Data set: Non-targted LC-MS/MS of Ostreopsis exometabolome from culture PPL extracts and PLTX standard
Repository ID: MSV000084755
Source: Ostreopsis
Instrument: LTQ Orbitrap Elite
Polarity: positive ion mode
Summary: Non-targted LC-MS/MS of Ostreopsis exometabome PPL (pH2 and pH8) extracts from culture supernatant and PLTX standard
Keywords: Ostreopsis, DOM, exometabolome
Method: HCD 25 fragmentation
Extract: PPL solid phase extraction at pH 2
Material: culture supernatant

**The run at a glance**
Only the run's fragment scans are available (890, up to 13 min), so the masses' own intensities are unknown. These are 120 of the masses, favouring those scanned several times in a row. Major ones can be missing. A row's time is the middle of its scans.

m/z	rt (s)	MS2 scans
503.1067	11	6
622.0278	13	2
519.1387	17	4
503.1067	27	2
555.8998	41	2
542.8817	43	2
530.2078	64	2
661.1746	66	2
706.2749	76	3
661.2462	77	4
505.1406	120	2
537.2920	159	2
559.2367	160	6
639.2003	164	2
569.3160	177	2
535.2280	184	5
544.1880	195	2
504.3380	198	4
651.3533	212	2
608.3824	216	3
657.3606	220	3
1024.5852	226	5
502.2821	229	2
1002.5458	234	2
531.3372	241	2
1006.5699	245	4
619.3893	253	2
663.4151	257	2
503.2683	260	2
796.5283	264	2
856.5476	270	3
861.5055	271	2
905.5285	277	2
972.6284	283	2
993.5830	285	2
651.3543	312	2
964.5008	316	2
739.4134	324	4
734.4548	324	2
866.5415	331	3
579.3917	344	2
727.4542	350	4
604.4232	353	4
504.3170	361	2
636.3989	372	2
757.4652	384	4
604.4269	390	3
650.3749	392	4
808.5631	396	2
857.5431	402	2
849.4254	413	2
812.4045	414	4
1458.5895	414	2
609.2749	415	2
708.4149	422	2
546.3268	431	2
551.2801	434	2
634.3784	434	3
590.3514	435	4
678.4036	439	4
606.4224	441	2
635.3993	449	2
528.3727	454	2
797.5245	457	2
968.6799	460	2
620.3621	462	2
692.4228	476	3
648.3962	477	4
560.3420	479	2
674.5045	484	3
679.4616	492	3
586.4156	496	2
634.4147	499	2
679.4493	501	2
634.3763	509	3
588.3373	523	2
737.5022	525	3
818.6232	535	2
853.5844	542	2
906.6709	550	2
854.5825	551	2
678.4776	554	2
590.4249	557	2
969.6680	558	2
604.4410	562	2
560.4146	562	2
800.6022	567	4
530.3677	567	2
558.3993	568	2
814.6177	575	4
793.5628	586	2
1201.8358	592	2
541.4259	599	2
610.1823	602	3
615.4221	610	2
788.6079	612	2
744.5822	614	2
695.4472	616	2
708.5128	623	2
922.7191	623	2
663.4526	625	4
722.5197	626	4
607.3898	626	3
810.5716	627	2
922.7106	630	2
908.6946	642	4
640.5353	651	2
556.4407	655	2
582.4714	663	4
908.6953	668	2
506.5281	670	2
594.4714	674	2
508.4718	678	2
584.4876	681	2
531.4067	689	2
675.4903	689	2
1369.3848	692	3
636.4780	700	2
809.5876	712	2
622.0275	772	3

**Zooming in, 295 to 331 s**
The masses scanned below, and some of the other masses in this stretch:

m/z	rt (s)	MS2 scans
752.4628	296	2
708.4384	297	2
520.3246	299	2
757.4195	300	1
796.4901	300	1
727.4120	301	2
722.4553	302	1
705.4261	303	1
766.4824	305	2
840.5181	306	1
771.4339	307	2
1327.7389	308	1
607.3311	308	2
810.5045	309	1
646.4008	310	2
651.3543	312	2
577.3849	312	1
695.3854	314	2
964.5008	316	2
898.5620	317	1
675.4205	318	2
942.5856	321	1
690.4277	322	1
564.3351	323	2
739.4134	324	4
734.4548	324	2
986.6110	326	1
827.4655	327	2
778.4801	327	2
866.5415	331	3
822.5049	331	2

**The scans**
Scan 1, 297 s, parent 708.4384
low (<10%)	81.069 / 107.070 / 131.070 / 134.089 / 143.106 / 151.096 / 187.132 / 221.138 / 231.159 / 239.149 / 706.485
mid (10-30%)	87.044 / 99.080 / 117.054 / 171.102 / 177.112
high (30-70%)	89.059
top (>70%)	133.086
Best ion formula, uncertain: C31H66NO16+.
Peak assignments: 239.149 C10H23O6+; 231.159 C12H23O4+; 221.138 C10H21O5+; 187.132 C10H19O3+; 177.112 C8H17O4+; 171.102 C9H15O3+; 143.106 C8H15O2+; 131.070 C6H11O3+; 117.054 C5H9O3+; 107.070 C4H11O3+; 99.080 C6H11O+; 89.059 C4H9O2+; 87.044 C4H7O2+; 81.069 C6H9+

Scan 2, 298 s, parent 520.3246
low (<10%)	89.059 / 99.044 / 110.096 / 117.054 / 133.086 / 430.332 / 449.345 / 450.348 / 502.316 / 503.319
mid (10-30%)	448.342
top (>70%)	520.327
Small ions: 110.096 C7H12N+, 99.044 C5H7O2+, 89.059 C4H9O2+. Ranked ion formulas (unconfirmed): C29H46NO7+ 0.44. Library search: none.

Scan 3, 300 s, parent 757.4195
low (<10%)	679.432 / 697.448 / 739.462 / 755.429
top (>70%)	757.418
Best ion formula, uncertain: C33H66NaO17+. Another ion of the same compound would help confirm this.

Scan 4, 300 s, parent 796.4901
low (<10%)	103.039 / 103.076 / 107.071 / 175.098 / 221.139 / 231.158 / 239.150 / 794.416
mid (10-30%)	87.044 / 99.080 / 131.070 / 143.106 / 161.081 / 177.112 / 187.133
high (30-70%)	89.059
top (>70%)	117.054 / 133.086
Best ion formula, uncertain: C35H74NO18+.
Peak assignments: 231.158 C12H23O4+; 187.133 C10H19O3+; 177.112 C8H17O4+; 161.081 C7H13O4+; 143.106 C8H15O2+; 131.070 C6H11O3+; 117.054 C5H9O3+; 107.071 C4H11O3+; 103.076 C5H11O2+; 103.039 C4H7O3+; 99.080 C6H11O+; 89.059 C4H9O2+; 87.044 C4H7O2+

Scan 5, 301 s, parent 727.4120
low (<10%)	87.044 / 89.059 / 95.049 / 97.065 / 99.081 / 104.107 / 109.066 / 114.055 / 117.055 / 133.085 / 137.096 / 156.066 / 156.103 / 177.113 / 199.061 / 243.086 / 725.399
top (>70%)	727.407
Ion C32H64NaO16+, likely [M+Na]+ of C32H64O16; structure open. Another ion of the same compound would help confirm this.
Peak assignments: 727.407 C32H64NaO16+ precursor; 243.086 C11H15O6+; 137.096 C9H13O+; 117.055 C5H9O3+; 109.066 C7H9O+; 99.081 C6H11O+; 97.065 C6H9O+; 95.049 C6H7O+; 89.059 C4H9O2+; 87.044 C4H7O2+

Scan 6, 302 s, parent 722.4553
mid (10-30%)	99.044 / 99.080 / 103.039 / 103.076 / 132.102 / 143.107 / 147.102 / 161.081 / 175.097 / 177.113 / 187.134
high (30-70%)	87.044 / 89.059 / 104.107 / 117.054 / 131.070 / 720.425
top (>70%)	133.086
Appears at about the same time as scan 5, and together they fit one molecule, C32H64O16, as [M+Na]+ there and [M+NH4]+ here. The ion is then C32H68NO16+.
Peak assignments: 177.113 C8H17O4+; 175.097 C8H15O4+; 161.081 C7H13O4+; 147.102 C7H15O3+; 143.107 C8H15O2+; 131.070 C6H11O3+; 117.054 C5H9O3+; 103.076 C5H11O2+; 103.039 C4H7O3+; 99.080 C6H11O+; 99.044 C5H7O2+; 89.059 C4H9O2+; 87.044 C4H7O2+

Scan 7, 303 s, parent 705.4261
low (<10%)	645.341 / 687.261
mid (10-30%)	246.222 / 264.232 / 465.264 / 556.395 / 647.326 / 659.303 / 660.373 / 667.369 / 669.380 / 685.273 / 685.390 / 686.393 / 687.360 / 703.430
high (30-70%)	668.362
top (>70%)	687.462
The ion is C32H65O16+. Another ion of the same compound would help confirm this. Some main peaks are unassigned, so the spectrum may be mixed.

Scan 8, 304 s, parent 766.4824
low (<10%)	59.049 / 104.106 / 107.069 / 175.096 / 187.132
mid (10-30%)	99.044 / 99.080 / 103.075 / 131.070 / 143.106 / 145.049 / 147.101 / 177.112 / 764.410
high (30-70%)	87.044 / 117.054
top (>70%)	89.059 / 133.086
Ion C34H72NO17+, likely [M+NH4]+ of C34H68O17; structure open.
Peak assignments: 187.132 C10H19O3+; 177.112 C8H17O4+; 175.096 C8H15O4+; 147.101 C7H15O3+; 145.049 C6H9O4+; 143.106 C8H15O2+; 131.070 C6H11O3+; 117.054 C5H9O3+; 107.069 C4H11O3+; 103.075 C5H11O2+; 99.080 C6H11O+; 99.044 C5H7O2+; 89.059 C4H9O2+; 87.044 C4H7O2+; 59.049 C3H7O+

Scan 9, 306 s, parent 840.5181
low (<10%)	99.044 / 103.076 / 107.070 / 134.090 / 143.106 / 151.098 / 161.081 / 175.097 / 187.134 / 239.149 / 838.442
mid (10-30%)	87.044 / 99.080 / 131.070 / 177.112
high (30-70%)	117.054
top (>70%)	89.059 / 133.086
Small ions: 131.070 C6H11O3+, 117.054 C5H9O3+, 103.076 C5H11O2+, 99.044 C5H7O2+, 89.059 C4H9O2+, 87.044 C4H7O2+. Often a marker: 89.059 (polyethylene glycol unit); isomers are possible. No confident formula. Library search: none.

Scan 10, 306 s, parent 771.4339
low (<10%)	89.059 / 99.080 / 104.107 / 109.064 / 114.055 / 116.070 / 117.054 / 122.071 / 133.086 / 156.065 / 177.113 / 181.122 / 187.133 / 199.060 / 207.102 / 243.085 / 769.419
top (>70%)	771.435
Ion C34H68NaO17+, likely [M+Na]+ of C34H68O17; structure open. Another ion of the same compound would help confirm this.
Peak assignments: 771.435 C34H68NaO17+ precursor; 243.085 C11H15O6+; 207.102 C12H15O3+; 199.060 C9H11O5+; 187.133 C10H19O3+; 181.122 C11H17O2+; 177.113 C8H17O4+; 117.054 C5H9O3+; 109.064 C7H9O+; 99.080 C6H11O+; 89.059 C4H9O2+

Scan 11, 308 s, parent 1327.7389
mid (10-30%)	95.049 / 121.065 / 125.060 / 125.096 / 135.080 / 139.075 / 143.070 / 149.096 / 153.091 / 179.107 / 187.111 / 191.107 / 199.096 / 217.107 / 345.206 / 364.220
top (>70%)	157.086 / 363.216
Small ions: 157.086 C8H13O3+, 149.096 C10H13O+, 143.070 C7H11O3+, 135.080 C9H11O+, 125.096 C8H13O+, 125.060 C7H9O2+, 121.065 C8H9O+, 95.049 C6H7O+. No confident formula. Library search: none.

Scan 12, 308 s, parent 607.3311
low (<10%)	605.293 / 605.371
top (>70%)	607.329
Best ion formula, uncertain: C27H52NaO13+. A better scan would help confirm this.

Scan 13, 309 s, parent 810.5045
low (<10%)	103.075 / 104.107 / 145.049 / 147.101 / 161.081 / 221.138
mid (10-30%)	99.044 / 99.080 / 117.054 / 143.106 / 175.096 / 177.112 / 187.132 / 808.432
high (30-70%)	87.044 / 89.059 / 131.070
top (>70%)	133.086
Ion C36H76NO18+, likely [M+NH4]+ of C36H72O18; structure open.
Peak assignments: 221.138 C10H21O5+; 187.132 C10H19O3+; 177.112 C8H17O4+; 175.096 C8H15O4+; 161.081 C7H13O4+; 147.101 C7H15O3+; 145.049 C6H9O4+; 143.106 C8H15O2+; 131.070 C6H11O3+; 117.054 C5H9O3+; 103.075 C5H11O2+; 99.080 C6H11O+; 99.044 C5H7O2+; 89.059 C4H9O2+; 87.044 C4H7O2+

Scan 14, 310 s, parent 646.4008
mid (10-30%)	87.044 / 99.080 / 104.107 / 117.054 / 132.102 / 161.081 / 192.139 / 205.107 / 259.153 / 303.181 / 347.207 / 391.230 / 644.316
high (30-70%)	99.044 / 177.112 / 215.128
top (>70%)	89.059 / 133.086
Small ions: 132.102 C6H14NO2+, 117.054 C5H9O3+, 104.107 C5H14NO+, 89.059 C4H9O2+, 87.044 C4H7O2+. Often a marker: 104.107 (choline), 89.059 (polyethylene glycol unit); isomers are possible. No confident formula. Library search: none.

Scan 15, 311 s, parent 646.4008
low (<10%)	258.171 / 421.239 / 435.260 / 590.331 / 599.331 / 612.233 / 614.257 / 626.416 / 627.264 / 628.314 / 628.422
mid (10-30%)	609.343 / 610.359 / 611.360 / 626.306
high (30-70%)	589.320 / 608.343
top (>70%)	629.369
The ion is C29H60NO14+. A better scan would help confirm this. Some main peaks are unassigned, so the spectrum may be mixed.

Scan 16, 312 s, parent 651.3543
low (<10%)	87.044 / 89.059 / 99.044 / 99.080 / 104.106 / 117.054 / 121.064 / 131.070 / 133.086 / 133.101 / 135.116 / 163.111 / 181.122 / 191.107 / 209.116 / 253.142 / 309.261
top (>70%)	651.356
Best ion formula, uncertain: C29H56NaO14+. Another ion of the same compound would help confirm this.
Peak assignments: 651.356 C29H56NaO14+ precursor; 253.142 C12H22NaO4+; 209.116 C12H17O3+; 191.107 C12H15O2+; 181.122 C11H17O2+; 163.111 C11H15O+; 135.116 C10H15+; 131.070 C6H11O3+; 121.064 C8H9O+; 117.054 C5H9O3+; 99.080 C6H11O+; 99.044 C5H7O2+; 89.059 C4H9O2+; 87.044 C4H7O2+

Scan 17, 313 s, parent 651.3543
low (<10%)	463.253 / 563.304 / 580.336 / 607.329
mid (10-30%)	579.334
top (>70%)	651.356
Best ion formula, uncertain: C29H56NaO14+. Another ion of the same compound would help confirm this.

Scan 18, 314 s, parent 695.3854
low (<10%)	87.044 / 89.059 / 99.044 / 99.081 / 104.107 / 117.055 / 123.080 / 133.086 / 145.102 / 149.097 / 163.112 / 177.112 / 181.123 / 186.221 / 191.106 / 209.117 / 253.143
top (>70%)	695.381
Small ions: 163.112 C11H15O+, 145.102 C11H13+, 117.055 C5H9O3+, 104.107 C5H14NO+, 99.081 C6H11O+, 99.044 C5H7O2+, 89.059 C4H9O2+, 87.044 C4H7O2+. Often a marker: 104.107 (choline), 89.059 (polyethylene glycol unit); isomers are possible. No confident formula. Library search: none.

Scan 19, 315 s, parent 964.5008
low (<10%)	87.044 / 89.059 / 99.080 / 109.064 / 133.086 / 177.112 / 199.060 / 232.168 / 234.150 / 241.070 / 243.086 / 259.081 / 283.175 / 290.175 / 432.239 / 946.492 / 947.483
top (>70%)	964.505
Losses from the precursor: H2O to 946.492. Small ions: 89.059 C4H9O2+, 87.044 C4H7O2+. Often a marker: 89.059 (polyethylene glycol unit); isomers are possible. No confident formula. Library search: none.

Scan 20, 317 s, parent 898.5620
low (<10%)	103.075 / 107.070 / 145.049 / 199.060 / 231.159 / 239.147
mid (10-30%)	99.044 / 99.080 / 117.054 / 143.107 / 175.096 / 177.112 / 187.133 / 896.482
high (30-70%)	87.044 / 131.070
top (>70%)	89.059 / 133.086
Ion C40H84NO20+, likely [M+NH4]+ of C40H80O20; structure open.
Peak assignments: 231.159 C12H23O4+; 199.060 C9H11O5+; 187.133 C10H19O3+; 177.112 C8H17O4+; 175.096 C8H15O4+; 145.049 C6H9O4+; 143.107 C8H15O2+; 131.070 C6H11O3+; 117.054 C5H9O3+; 107.070 C4H11O3+; 103.075 C5H11O2+; 99.080 C6H11O+; 99.044 C5H7O2+; 89.059 C4H9O2+; 87.044 C4H7O2+

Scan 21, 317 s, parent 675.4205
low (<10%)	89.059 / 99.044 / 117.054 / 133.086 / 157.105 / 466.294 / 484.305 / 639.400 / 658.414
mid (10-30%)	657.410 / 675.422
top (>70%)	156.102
Losses from the precursor: H2O to 657.410. Ranked ion formulas (unconfirmed): C37H59N2O9+ 0.71. If right, neutral C37H58N2O9, [M+H]+. If C37H59N2O9+: assigned product ions: 657.410 C37H57N2O8+, 639.400 C37H55N2O7+, 484.305 C29H42NO5+, 156.102 C8H14NO2+, 99.044 C5H7O2+. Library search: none.

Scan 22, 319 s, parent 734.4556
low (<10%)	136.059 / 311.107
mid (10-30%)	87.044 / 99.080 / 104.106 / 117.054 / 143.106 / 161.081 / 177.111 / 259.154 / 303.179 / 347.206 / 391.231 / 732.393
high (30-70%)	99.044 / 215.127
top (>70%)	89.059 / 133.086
Ion C33H68NO16+, likely [M+NH4]+ of C33H64O16; structure open.
Peak assignments: 391.231 C19H35O8+; 347.206 C17H31O7+; 311.107 C22H15O2+; 303.179 C15H27O6+; 259.154 C13H23O5+; 215.127 C11H19O4+; 177.111 C8H17O4+; 161.081 C7H13O4+; 143.106 C8H15O2+; 117.054 C5H9O3+; 99.080 C6H11O+; 99.044 C5H7O2+; 89.059 C4H9O2+; 87.044 C4H7O2+

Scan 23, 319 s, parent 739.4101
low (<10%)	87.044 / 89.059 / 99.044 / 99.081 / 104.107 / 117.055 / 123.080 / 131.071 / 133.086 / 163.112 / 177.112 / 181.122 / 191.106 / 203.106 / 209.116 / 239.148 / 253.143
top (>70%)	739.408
Ion C33H64NaO16+, likely [M+Na]+ of C33H64O16; structure open. Another ion of the same compound would help confirm this.
Peak assignments: 739.408 C33H64NaO16+ precursor; 253.143 C14H21O4+; 239.148 C10H23O6+; 209.116 C12H17O3+; 203.106 C13H15O2+; 191.106 C12H15O2+; 181.122 C11H17O2+; 177.112 C8H17O4+; 163.112 C11H15O+; 131.071 C6H11O3+; 123.080 C8H11O+; 117.055 C5H9O3+; 99.081 C6H11O+; 99.044 C5H7O2+; 89.059 C4H9O2+; 87.044 C4H7O2+

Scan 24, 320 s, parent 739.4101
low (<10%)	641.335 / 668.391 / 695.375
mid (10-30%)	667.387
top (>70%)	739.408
Ion C33H64NaO16+, likely [M+Na]+ of C33H64O16; structure open. Another ion of the same compound would help confirm this.

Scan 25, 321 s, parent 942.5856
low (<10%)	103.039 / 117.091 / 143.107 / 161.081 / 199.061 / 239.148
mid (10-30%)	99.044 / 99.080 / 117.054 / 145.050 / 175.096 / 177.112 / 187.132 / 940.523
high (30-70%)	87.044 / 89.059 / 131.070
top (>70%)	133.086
Small ions: 143.107 C8H15O2+, 131.070 C6H11O3+, 117.054 C5H9O3+, 99.080 C6H11O+, 99.044 C5H7O2+, 89.059 C4H9O2+, 87.044 C4H7O2+. Often a marker: 89.059 (polyethylene glycol unit); isomers are possible. No confident formula. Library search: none.

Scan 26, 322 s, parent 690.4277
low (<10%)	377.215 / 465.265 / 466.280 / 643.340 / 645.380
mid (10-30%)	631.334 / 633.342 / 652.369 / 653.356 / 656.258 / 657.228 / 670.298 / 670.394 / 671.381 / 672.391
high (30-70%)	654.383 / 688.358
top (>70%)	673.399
The ion is C31H64NO15+. A better scan would help confirm this. Some main peaks are unassigned, so the spectrum may be mixed.

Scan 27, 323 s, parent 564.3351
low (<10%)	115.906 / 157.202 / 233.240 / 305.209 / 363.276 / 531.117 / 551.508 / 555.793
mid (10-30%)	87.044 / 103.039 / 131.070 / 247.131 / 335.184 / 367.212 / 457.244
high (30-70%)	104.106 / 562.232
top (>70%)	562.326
The ion is C27H50NO11+. A better scan would help confirm this.

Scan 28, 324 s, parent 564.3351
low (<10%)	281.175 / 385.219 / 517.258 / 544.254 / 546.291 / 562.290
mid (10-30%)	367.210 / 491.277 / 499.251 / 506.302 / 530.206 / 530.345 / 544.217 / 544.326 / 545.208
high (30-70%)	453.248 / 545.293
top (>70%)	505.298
Best ion formula, uncertain: C27H50NO11+. A better scan would help confirm this.

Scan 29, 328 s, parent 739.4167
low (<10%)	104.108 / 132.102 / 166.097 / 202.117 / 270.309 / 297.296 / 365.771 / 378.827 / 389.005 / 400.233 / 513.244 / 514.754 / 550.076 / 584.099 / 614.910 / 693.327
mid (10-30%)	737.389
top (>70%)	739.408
Small ions: 166.097 C8H12N3O+, 132.102 C6H14NO2+, 104.108 C5H14NO+. No confident formula. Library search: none.

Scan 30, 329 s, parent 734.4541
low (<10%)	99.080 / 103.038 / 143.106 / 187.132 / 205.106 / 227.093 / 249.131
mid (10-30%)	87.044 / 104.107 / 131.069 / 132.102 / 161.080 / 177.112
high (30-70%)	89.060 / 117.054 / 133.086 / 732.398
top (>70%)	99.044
The ion is C33H68NO16+. A better scan would help confirm this.
Peak assignments: 205.106 C9H17O5+; 177.112 C8H17O4+; 161.080 C7H13O4+; 143.106 C8H15O2+; 131.069 C6H11O3+; 117.054 C5H9O3+; 103.038 C4H7O3+; 99.080 C6H11O+; 99.044 C5H7O2+; 89.060 C4H9O2+; 87.044 C4H7O2+

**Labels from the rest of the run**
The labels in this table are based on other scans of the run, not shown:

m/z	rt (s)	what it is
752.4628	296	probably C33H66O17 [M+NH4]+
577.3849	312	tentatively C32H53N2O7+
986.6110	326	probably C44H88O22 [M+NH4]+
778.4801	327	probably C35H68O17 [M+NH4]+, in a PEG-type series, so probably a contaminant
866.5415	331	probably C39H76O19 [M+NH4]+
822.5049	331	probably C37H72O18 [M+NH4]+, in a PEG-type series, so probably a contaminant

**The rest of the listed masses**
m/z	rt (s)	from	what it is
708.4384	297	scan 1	tentatively C31H66NO16+
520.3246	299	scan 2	no label
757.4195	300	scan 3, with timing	probably [M+Na]+ of the molecule that gives 752.4628 (C33H66O17)
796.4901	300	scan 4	tentatively C35H74NO18+
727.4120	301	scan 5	probably C32H64O16 [M+Na]+
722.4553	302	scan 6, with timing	probably [M+NH4]+ of the molecule that gives 727.4120 (C32H64O16)
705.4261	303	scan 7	probably C32H65O16+ (the spectrum may be mixed)
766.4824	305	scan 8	probably C34H68O17 [M+NH4]+
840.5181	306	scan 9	no label
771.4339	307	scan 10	probably C34H68O17 [M+Na]+
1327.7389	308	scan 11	no label
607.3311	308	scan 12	tentatively C27H52NaO13+
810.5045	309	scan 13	probably C36H72O18 [M+NH4]+
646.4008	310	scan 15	probably C29H60NO14+ (the spectrum may be mixed), in a PEG-type series, so probably a contaminant
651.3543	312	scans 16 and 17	tentatively C29H56NaO14+
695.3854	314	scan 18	no label
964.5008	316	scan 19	no label
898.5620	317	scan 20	probably C40H80O20 [M+NH4]+
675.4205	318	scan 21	no label
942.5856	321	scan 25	no label
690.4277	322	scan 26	probably C31H64NO15+ (the spectrum may be mixed), in a PEG-type series, so probably a contaminant
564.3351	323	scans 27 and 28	probably C27H50NO11+
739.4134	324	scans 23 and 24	probably C33H64O16 [M+Na]+
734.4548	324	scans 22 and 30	probably C33H64O16 [M+NH4]+, in a PEG-type series, so probably a contaminant
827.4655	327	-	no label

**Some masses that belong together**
- At 296 s, 2 masses probably come from one molecule, C33H66O17: 752.4628 [M+NH4]+ and 757.4195 [M+Na]+.
- At 301 s, 2 masses probably come from one molecule, C32H64O16: 727.4120 [M+Na]+ and 722.4553 [M+NH4]+.